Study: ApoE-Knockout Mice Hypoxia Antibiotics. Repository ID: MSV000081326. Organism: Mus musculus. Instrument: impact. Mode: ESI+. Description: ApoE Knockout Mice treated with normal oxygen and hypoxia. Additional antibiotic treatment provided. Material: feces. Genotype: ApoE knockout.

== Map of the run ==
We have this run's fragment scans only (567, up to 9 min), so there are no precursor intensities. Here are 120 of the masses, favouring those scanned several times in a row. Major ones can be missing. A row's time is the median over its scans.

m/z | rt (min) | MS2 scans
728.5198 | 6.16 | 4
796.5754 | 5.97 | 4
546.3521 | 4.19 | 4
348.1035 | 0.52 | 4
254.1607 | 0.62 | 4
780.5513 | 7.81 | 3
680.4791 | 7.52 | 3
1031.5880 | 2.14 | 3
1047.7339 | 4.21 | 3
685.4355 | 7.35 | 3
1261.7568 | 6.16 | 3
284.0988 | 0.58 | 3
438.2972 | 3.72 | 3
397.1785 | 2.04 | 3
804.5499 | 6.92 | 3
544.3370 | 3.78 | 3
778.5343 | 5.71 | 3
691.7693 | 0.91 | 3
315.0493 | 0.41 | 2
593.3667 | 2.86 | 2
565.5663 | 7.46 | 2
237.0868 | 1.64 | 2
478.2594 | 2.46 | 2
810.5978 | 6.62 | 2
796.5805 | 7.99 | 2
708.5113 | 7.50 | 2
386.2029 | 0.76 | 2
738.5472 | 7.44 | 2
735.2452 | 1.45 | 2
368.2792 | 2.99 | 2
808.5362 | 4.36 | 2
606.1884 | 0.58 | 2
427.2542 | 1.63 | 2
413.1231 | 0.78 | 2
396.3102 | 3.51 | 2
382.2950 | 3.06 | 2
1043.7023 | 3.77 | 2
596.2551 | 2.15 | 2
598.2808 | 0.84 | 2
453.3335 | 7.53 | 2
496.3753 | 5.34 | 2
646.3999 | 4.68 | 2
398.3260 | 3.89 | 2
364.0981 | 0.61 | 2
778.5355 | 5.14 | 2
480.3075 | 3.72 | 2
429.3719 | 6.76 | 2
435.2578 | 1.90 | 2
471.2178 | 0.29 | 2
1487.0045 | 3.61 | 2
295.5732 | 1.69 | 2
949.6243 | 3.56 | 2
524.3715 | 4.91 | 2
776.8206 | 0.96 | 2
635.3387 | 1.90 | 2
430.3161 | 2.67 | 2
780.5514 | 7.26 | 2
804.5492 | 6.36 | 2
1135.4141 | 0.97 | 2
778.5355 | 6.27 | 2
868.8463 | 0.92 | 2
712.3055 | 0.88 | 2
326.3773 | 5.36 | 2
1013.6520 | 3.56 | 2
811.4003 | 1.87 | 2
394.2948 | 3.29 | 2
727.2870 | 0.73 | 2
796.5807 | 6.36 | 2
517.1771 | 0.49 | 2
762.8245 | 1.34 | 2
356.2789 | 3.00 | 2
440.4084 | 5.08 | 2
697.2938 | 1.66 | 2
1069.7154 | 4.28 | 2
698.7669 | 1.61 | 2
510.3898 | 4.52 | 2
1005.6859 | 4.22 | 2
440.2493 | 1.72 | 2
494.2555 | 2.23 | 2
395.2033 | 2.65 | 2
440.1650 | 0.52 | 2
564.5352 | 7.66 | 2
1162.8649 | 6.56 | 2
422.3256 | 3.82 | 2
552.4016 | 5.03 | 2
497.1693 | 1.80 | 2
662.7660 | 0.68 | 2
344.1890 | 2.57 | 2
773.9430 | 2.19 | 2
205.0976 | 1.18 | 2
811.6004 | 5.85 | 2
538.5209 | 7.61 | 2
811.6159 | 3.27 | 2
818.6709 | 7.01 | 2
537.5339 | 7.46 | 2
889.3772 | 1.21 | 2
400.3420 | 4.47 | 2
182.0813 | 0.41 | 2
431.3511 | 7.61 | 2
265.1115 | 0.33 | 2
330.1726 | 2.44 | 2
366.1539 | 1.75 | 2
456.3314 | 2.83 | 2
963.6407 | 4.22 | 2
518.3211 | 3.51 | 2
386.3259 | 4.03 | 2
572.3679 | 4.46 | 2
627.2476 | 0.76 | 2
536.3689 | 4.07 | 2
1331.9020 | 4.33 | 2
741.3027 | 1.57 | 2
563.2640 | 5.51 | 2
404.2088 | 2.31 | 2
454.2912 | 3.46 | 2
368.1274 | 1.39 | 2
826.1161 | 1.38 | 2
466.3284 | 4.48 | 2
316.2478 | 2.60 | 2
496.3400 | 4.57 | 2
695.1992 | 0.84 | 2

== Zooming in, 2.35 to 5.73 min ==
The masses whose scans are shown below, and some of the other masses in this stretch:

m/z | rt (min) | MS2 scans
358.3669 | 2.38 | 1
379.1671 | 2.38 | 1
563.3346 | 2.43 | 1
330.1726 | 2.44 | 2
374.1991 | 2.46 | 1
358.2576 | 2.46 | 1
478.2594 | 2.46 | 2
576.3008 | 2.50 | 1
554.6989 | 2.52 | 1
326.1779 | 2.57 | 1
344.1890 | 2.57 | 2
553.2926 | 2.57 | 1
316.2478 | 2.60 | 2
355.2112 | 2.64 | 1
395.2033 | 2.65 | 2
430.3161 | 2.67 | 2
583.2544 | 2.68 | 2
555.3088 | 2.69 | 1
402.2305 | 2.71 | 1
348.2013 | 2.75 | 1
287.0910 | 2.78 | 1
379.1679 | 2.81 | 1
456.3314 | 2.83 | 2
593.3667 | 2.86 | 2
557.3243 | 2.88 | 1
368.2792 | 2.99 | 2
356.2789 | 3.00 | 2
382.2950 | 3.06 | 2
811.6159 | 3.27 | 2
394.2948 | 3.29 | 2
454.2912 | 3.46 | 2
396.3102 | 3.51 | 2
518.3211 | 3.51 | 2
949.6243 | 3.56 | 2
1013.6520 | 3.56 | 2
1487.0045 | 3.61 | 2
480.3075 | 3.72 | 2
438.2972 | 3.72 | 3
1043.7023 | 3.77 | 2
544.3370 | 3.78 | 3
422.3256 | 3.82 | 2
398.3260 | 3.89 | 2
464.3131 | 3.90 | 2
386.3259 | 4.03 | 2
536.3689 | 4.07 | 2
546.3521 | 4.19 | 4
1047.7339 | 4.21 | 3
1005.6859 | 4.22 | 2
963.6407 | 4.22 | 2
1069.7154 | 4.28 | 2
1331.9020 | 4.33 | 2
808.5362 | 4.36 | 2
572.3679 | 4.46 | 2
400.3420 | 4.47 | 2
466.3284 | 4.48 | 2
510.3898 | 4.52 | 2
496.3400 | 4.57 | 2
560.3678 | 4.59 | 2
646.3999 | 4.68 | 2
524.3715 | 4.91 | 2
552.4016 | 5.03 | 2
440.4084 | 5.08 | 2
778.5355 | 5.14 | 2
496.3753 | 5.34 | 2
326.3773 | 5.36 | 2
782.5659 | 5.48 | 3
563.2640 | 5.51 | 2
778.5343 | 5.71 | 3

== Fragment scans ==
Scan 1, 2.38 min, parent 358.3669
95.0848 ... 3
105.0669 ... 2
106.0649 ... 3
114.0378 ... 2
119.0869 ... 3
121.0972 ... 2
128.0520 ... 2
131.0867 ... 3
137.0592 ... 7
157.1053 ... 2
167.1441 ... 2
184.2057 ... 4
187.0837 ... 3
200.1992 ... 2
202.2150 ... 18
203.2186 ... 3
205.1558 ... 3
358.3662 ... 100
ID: Best ion formula, uncertain: C22H48NO2+.

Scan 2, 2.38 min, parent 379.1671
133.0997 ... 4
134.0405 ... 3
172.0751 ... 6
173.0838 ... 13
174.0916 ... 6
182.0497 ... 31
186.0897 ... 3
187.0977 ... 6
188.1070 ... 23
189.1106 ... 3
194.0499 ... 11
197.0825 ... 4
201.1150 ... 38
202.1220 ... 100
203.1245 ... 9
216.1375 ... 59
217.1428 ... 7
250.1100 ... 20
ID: Likely formula C19H26N2O4S ([M+H]+, ion C19H27N2O4S+). A better scan would help confirm this.
Peaks: 172.0751 = C11H10NO+; 174.0916 = C11H12NO+; 187.0977 = C9H15O4+; 188.1070 = C12H14NO+; 197.0825 = C7H17O4S+; 202.1220 = C13H16NO+; 216.1375 = C14H18NO+; 250.1100 = C10H20NO4S+

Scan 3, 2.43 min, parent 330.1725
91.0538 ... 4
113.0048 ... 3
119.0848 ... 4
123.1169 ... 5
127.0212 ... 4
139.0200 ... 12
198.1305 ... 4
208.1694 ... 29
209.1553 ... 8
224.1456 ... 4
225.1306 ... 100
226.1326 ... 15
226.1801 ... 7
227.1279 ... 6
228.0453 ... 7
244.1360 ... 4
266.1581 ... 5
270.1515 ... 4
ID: Best ion formula, uncertain: C16H28NO4S+. A better scan would help confirm this.
Peaks: 91.0538 = C7H7+; 119.0848 = C9H11+; 123.1169 = C9H15+; 127.0212 = C6H7OS+; 139.0200 = C7H7OS+; 198.1305 = C11H20NS+; 208.1694 = C13H22NO+; 225.1306 = C13H21OS+; 226.1801 = C13H24NO2+; 227.1279 = C12H19O4+; 244.1360 = C12H22NO2S+ (loss of C4H6O2); 266.1581 = C15H24NOS+ (loss of CH2O2 + H2O)

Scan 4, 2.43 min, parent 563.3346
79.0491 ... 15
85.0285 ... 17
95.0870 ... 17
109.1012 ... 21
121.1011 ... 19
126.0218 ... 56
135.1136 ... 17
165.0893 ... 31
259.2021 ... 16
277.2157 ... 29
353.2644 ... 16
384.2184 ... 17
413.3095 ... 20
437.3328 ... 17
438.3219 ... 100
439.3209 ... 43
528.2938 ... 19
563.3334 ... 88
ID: Best ion formula, uncertain: C27H51N2O8S+. A better scan would help confirm this.
Peaks: 85.0285 = C4H5O2+; 109.1012 = C8H13+; 121.1011 = C9H13+; 126.0218 = C2H8NO3S+; 135.1136 = C5H15N2O2+; 165.0893 = C10H13O2+; 259.2021 = C13H27N2O3+; 277.2157 = C18H29O2+; 384.2184 = C20H34NO4S+; 413.3095 = C24H45O3S+; 528.2938 = C27H46NO7S+ (loss of H2O + NH3); 563.3334 = C27H51N2O8S+ (precursor)
Possible structures for C27H50N2O8S [M+H]+ (probability): 0.11 C[N+](C)(C)CC(CC(=O)[O-])OC(=O)CCCCCCCC=CCCCCCCCC(=O)NCCS(=O)(=O)O (in silico); 0.89 not listed

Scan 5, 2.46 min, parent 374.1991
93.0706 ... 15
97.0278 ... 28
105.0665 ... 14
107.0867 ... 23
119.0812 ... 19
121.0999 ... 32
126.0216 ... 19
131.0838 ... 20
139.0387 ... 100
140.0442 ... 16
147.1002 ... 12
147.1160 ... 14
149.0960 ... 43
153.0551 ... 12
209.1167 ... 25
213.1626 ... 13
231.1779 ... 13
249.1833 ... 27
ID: Best ion formula, uncertain: C18H32NO5S+.
Peaks: 93.0706 = C7H9+; 97.0278 = C5H5O2+; 107.0867 = C8H11+; 121.0999 = C9H13+; 126.0216 = C2H8NO3S+; 139.0387 = C7H7O3+; 147.1002 = C7H15O3+; 147.1160 = C11H15+; 149.0960 = C10H13O+; 153.0551 = C8H9O3+; 209.1167 = C12H17O3+; 213.1626 = C16H21+; 231.1779 = C13H27OS+; 249.1833 = C16H25O2+

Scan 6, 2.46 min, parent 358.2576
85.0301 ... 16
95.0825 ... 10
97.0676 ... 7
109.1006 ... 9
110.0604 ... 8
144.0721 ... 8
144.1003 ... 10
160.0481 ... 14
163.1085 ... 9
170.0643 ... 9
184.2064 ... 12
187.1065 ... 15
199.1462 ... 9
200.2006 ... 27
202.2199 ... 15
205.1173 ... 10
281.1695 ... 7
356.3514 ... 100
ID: Best ion formula, uncertain: C19H36NO5+. The call may need more than this one scan. Some main peaks are unassigned, so the spectrum may be mixed.

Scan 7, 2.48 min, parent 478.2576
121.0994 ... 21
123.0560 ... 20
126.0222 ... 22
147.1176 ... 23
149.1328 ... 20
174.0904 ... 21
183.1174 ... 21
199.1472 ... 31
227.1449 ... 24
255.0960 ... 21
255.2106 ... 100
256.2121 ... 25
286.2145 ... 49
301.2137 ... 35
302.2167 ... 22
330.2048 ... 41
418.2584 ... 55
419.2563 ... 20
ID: Best ion formula, uncertain: C26H40NO5S+. A better scan would help confirm this.
Peaks: 126.0222 = C2H8NO3S+; 147.1176 = C11H15+; 149.1328 = C11H17+; 174.0904 = C11H12NO+; 183.1174 = C14H15+; 199.1472 = C15H19+; 227.1449 = C13H23OS+; 255.2106 = C19H27+; 286.2145 = C19H28NO+; 301.2137 = C20H29O2+; 302.2167 = C16H32NO2S+; 330.2048 = C20H28NO3+

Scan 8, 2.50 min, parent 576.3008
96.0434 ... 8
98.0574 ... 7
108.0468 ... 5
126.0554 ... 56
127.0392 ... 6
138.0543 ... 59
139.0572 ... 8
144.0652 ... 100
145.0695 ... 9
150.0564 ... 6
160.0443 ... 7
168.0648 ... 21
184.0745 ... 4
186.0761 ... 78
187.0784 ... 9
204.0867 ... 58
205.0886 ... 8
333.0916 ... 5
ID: Best ion formula, uncertain: C27H46NO12+.
Peaks: 96.0434 = C5H6NO+; 126.0554 = C6H8NO2+; 127.0392 = C6H7O3+; 138.0543 = C7H8NO2+; 144.0652 = C6H10NO3+; 168.0648 = C8H10NO3+; 186.0761 = C8H12NO4+; 204.0867 = C8H14NO5+

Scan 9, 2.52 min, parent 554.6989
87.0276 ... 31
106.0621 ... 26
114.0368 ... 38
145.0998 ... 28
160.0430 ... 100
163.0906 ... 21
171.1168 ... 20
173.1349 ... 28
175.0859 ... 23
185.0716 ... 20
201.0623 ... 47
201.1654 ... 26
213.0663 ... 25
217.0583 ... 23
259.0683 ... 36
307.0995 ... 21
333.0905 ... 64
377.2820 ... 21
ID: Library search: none. Formula: undetermined. By mass alone: 171.1168 C13H15+.

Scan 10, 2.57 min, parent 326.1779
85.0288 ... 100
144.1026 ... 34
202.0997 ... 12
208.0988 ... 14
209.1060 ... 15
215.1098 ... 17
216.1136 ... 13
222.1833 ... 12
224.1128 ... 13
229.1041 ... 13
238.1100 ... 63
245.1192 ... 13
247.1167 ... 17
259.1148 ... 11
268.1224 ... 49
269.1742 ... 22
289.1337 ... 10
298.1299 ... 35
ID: Probably not a sample metabolite as such: calcium adduct ion, CaC11H32N3O3S+.

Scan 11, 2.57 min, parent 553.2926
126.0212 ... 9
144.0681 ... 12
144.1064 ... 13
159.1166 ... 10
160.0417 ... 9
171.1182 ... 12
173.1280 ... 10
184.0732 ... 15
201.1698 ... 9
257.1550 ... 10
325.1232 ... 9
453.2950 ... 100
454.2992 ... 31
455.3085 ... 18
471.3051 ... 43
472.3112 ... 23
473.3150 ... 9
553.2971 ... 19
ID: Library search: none. Formula: undetermined. By mass alone: 159.1166 C12H15+.

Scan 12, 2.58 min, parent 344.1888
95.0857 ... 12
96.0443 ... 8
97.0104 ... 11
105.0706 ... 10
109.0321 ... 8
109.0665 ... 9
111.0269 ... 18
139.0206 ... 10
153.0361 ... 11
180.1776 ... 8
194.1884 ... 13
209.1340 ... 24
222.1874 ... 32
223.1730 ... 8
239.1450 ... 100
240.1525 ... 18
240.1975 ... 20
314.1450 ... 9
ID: Best ion formula, uncertain: C17H30NO4S+. A better scan would help confirm this.
Peaks: 95.0857 = C7H11+; 96.0443 = C5H6NO+; 97.0104 = C5H5S+; 105.0706 = C8H9+; 109.0321 = C3H9O2S+; 111.0269 = C6H7S+; 139.0206 = C7H7OS+; 153.0361 = C8H9OS+; 194.1884 = C13H24N+; 239.1450 = C14H23OS+; 240.1975 = C14H26NO2+

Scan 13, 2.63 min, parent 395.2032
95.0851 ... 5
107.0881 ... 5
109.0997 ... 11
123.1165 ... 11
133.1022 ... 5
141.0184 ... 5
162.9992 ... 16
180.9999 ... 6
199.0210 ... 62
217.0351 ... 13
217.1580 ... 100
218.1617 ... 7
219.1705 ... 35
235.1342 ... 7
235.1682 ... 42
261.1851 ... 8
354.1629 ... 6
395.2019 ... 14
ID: Best ion formula, uncertain: C19H32NaO7+. A better scan would help confirm this.
Peaks: 95.0851 = C7H11+; 123.1165 = C9H15+; 133.1022 = C10H13+; 141.0184 = C6H5O4+; 162.9992 = C6H4NaO4+; 199.0210 = C6H8NaO6+; 217.0351 = C8H9O7+; 217.1580 = C15H21O+; 219.1705 = C13H24NaO+; 235.1342 = C14H19O3+; 261.1851 = C17H25O2+; 395.2019 = C19H32NaO7+ (precursor)

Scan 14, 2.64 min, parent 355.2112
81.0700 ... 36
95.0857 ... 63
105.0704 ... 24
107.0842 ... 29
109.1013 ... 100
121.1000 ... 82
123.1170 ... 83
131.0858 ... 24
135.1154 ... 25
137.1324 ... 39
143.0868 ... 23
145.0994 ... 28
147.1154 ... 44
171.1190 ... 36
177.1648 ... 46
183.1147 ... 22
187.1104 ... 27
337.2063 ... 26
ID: Best ion formula, uncertain: C19H31O6+.
Peaks: 81.0700 = C6H9+; 95.0857 = C7H11+; 105.0704 = C8H9+; 107.0842 = C8H11+; 109.1013 = C8H13+; 121.1000 = C9H13+; 123.1170 = C9H15+; 131.0858 = C10H11+; 135.1154 = C10H15+; 137.1324 = C10H17+; 147.1154 = C11H15+; 177.1648 = C13H21+; 187.1104 = C13H15O+

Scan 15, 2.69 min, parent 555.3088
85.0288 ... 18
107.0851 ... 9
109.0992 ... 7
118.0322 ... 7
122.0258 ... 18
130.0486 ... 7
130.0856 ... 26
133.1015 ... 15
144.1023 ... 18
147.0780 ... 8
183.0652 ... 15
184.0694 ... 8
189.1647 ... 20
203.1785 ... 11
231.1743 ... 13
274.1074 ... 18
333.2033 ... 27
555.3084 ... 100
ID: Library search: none. Formula candidates: C28H47N2O7S+, score 0.11. By mass alone: 133.1015 C10H13+, 107.0851 C8H11+, 85.0288 C4H5O2+.

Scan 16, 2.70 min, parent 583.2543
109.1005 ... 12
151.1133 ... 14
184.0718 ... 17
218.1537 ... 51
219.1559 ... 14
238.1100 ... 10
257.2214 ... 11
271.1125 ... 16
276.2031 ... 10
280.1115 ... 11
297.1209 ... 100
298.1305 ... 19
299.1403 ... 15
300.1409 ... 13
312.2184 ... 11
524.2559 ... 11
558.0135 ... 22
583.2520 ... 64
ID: Best ion formula, uncertain: C33H35N4O6+.
Peaks: 109.1005 = C8H13+; 184.0718 = C7H10N3O3+; 218.1537 = C14H20NO+; 271.1125 = C20H15O+; 280.1115 = C21H14N+; 524.2559 = C32H34N3O4+ (loss of CHNO2); 583.2520 = C33H35N4O6+ (precursor)

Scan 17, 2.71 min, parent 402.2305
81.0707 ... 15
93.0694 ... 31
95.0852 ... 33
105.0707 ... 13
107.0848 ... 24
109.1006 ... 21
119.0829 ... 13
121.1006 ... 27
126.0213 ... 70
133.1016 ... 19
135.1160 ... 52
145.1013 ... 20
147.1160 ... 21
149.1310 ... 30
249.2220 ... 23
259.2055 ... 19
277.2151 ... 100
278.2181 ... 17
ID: A weak lead: FA 18:3;O amide of taurine, C20H35NO5S, [M+H]+.
Peaks: 81.0707 = C6H9+; 93.0694 = C7H9+; 95.0852 = C7H11+; 105.0707 = C8H9+; 107.0848 = C8H11+; 109.1006 = C8H13+; 121.1006 = C9H13+; 126.0213 = C2H8NO3S+; 133.1016 = C10H13+; 135.1160 = C10H15+; 145.1013 = C11H13+; 147.1160 = C11H15+; 149.1310 = C11H17+; 249.2220 = C17H29O+; 259.2055 = C18H27O+; 277.2151 = C18H29O2+

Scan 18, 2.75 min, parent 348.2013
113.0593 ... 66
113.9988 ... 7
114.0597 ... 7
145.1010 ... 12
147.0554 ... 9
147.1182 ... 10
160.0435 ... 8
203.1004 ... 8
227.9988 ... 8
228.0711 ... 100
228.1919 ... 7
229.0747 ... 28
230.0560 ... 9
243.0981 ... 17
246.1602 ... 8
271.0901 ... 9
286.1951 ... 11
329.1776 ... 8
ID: Best ion formula, uncertain: C16H30NO7+. A better scan would help confirm this. Some main peaks are unassigned, so the spectrum may be mixed.

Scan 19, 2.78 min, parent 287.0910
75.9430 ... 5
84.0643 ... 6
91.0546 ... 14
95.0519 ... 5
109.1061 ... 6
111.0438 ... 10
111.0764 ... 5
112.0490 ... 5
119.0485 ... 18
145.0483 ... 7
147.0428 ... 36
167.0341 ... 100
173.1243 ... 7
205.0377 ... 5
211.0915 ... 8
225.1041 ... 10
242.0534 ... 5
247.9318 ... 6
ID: Likely formula C16H14O5 ([M+H]+, ion C16H15O5+). Likely class: Flavonoids.
Peaks: 91.0546 = C7H7+; 111.0438 = C6H7O2+; 119.0485 = C8H7O+; 145.0483 = C6H9O4+; 147.0428 = C9H7O2+; 167.0341 = C8H7O4+
Possible structures for C16H14O5 [M+H]+ (probability): 0.11 Helichrysetin, COc1cc(O)cc(O)c1C(=O)C=Cc1ccc(O)cc1; 0.08 Sakuranetin, COc1cc(O)c2c(c1)OC(c1ccc(O)cc1)CC2=O; 0.05 COc1cc(O)cc2c1C(=O)CC(c1ccc(O)cc1)O2; 0.04 Poriol, Cc1c(O)cc2c(c1O)C(=O)CC(c1ccc(O)cc1)O2; 0.72 not listed

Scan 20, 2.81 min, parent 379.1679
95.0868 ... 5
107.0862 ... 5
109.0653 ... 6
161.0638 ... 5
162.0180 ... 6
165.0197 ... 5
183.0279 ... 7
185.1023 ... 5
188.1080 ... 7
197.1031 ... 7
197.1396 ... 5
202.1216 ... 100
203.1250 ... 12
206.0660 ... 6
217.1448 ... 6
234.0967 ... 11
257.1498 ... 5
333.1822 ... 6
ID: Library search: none. Formula: undetermined. By mass alone: 107.0862 C8H11+, 95.0868 C7H11+.

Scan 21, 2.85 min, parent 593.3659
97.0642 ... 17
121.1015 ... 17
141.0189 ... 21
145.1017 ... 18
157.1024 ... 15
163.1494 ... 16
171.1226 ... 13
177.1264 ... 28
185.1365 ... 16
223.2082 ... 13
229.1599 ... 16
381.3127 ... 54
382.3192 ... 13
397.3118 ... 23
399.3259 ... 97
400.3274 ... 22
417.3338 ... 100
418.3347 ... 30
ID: Best ion formula, uncertain: C33H53O9+. Likely class: Steroids and steroid derivatives.
Peaks: 97.0642 = C6H9O+; 121.1015 = C9H13+; 141.0189 = C6H5O4+; 145.1017 = C11H13+; 177.1264 = C12H17O+; 229.1599 = C16H21O+; 381.3127 = C27H41O+; 397.3118 = C27H41O2+; 399.3259 = C27H43O2+; 417.3338 = C27H45O3+

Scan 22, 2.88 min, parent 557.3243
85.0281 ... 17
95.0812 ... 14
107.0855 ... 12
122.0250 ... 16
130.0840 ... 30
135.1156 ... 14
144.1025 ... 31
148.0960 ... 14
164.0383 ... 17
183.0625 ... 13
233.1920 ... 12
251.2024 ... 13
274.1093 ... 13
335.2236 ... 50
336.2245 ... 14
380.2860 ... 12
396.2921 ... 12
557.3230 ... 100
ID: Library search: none. Formula: undetermined. By mass alone: 148.0960 C6H14NO3+, 107.0855 C8H11+, 85.0281 C4H5O2+.

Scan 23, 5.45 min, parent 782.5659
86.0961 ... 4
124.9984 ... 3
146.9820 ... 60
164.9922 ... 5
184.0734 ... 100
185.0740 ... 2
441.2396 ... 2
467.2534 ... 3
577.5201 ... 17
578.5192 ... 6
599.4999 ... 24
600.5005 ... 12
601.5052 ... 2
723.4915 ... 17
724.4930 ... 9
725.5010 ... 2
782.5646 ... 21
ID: The ion is C42H82NNaO8P+. Likely class: Glycerophospholipids.
Peaks: 86.0961 = C5H12N+; 146.9820 = C2H5NaO4P+; 164.9922 = C2H7NaO5P+; 723.4915 = C39H73NaO8P+ (loss of C3H9N); 724.4930 = C38H72NNaO8P+ (loss of C4H10); 782.5646 = C42H82NNaO8P+ (precursor)

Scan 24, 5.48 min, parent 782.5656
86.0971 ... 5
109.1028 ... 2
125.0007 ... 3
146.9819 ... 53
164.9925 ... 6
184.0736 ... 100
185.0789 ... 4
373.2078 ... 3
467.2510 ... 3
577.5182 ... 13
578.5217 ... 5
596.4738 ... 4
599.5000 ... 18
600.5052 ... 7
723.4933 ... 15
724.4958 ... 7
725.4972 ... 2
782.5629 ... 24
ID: The ion is C42H82NNaO8P+. Likely class: Glycerophospholipids.
Peaks: 86.0971 = C5H12N+; 146.9819 = C2H5NaO4P+; 164.9925 = C2H7NaO5P+; 723.4933 = C39H73NaO8P+ (loss of C3H9N); 782.5629 = C42H82NNaO8P+ (precursor)

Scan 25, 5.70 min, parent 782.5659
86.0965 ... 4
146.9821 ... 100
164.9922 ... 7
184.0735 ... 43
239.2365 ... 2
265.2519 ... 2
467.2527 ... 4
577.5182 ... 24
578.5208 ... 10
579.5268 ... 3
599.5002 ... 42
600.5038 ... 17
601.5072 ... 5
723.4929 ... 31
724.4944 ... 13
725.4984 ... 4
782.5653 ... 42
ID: Likely formula C42H82NO8P ([M+Na]+, ion C42H82NNaO8P+). Likely class: Glycerophospholipids.
Peaks: 86.0965 = C5H12N+; 146.9821 = C2H5NaO4P+; 164.9922 = C2H7NaO5P+; 723.4929 = C39H73NaO8P+ (loss of C3H9N); 782.5653 = C42H82NNaO8P+ (precursor)

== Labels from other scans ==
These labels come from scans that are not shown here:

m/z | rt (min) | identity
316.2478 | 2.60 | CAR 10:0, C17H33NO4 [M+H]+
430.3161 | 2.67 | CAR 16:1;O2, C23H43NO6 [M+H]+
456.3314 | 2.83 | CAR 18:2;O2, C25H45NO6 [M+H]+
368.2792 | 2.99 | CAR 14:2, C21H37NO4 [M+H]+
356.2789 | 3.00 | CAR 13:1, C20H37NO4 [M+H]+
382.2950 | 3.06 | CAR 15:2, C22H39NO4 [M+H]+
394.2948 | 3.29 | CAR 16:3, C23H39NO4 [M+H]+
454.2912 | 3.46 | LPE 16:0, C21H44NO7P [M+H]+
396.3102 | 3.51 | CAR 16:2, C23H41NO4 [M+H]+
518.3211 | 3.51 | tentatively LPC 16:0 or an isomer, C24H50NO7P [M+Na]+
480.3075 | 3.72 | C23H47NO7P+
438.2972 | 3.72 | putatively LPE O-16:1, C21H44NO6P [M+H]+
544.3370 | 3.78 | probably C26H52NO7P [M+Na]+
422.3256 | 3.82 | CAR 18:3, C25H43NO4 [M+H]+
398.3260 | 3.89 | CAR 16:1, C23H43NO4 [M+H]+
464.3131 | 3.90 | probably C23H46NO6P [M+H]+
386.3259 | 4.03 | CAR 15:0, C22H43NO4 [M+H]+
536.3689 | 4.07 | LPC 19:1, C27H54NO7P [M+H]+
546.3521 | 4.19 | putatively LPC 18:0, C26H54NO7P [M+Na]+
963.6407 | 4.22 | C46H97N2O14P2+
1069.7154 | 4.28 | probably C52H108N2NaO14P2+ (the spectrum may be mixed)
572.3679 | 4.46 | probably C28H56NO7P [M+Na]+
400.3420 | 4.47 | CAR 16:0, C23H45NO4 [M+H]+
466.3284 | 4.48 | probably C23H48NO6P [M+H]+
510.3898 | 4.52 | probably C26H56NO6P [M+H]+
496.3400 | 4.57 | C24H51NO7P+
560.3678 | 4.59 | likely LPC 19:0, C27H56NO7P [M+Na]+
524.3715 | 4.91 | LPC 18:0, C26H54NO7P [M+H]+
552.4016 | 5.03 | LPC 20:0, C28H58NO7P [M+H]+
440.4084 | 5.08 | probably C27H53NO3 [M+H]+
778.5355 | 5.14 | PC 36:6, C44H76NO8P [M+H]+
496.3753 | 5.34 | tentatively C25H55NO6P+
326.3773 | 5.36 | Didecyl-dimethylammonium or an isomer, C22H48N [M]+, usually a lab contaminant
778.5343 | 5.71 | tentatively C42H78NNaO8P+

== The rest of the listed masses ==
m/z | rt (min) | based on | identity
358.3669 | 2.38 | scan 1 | tentatively C22H48NO2+
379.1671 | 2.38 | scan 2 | probably C19H26N2O4S [M+H]+
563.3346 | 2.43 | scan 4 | tentatively C27H51N2O8S+
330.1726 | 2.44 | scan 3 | tentatively C16H28NO4S+
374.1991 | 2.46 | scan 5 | tentatively C18H32NO5S+
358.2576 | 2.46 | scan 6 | tentatively C19H36NO5+ (the spectrum may be mixed)
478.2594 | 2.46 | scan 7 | tentatively C26H40NO5S+
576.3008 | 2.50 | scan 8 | tentatively C27H46NO12+
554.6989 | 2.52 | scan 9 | unknown
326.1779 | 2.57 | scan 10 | probably a calcium adduct ion
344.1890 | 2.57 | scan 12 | tentatively C17H30NO4S+
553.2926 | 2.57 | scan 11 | unknown
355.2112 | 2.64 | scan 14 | tentatively C19H31O6+
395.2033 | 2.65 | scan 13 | tentatively C19H32NaO7+
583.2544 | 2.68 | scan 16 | tentatively C33H35N4O6+
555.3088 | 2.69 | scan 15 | unknown
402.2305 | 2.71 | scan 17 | tentatively FA 18:3;O amide of taurine, C20H35NO5S [M+H]+
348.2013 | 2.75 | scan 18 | tentatively C16H30NO7+ (the spectrum may be mixed)
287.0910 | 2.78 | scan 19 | probably C16H14O5 [M+H]+
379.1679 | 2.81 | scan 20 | unknown
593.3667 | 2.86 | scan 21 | tentatively C33H53O9+
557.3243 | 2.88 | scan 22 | unknown
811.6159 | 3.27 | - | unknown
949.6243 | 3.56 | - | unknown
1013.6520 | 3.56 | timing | probably [2M+Na]+ of the molecule that gives 518.3211 (tentatively LPC 16:0 or an isomer)
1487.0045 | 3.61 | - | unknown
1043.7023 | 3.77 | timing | probably [2M+H]+ of the molecule that gives 544.3370 (C26H52NO7P)
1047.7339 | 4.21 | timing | probably [2M+H]+ of the molecule that gives 546.3521 (putatively LPC 18:0)
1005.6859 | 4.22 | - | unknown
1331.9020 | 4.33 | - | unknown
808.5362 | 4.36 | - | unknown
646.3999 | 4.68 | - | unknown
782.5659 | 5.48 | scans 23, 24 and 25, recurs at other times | probably C42H82NO8P [M+Na]+ (perhaps background, or a peak's tail)
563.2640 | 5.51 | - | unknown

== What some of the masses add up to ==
- At 3.51 min, 2 masses probably come from one molecule, tentatively LPC 16:0 or an isomer (C24H50NO7P): 518.3211 [M+Na]+ and 1013.6520 [2M+Na]+.
- At 3.78 min, 2 masses probably come from one molecule, C26H52NO7P: 544.3370 [M+Na]+ and 1043.7023 [2M+H]+.
- At 4.19 min, 2 masses probably come from one molecule, putatively LPC 18:0 (C26H54NO7P): 546.3521 [M+Na]+ and 1047.7339 [2M+H]+.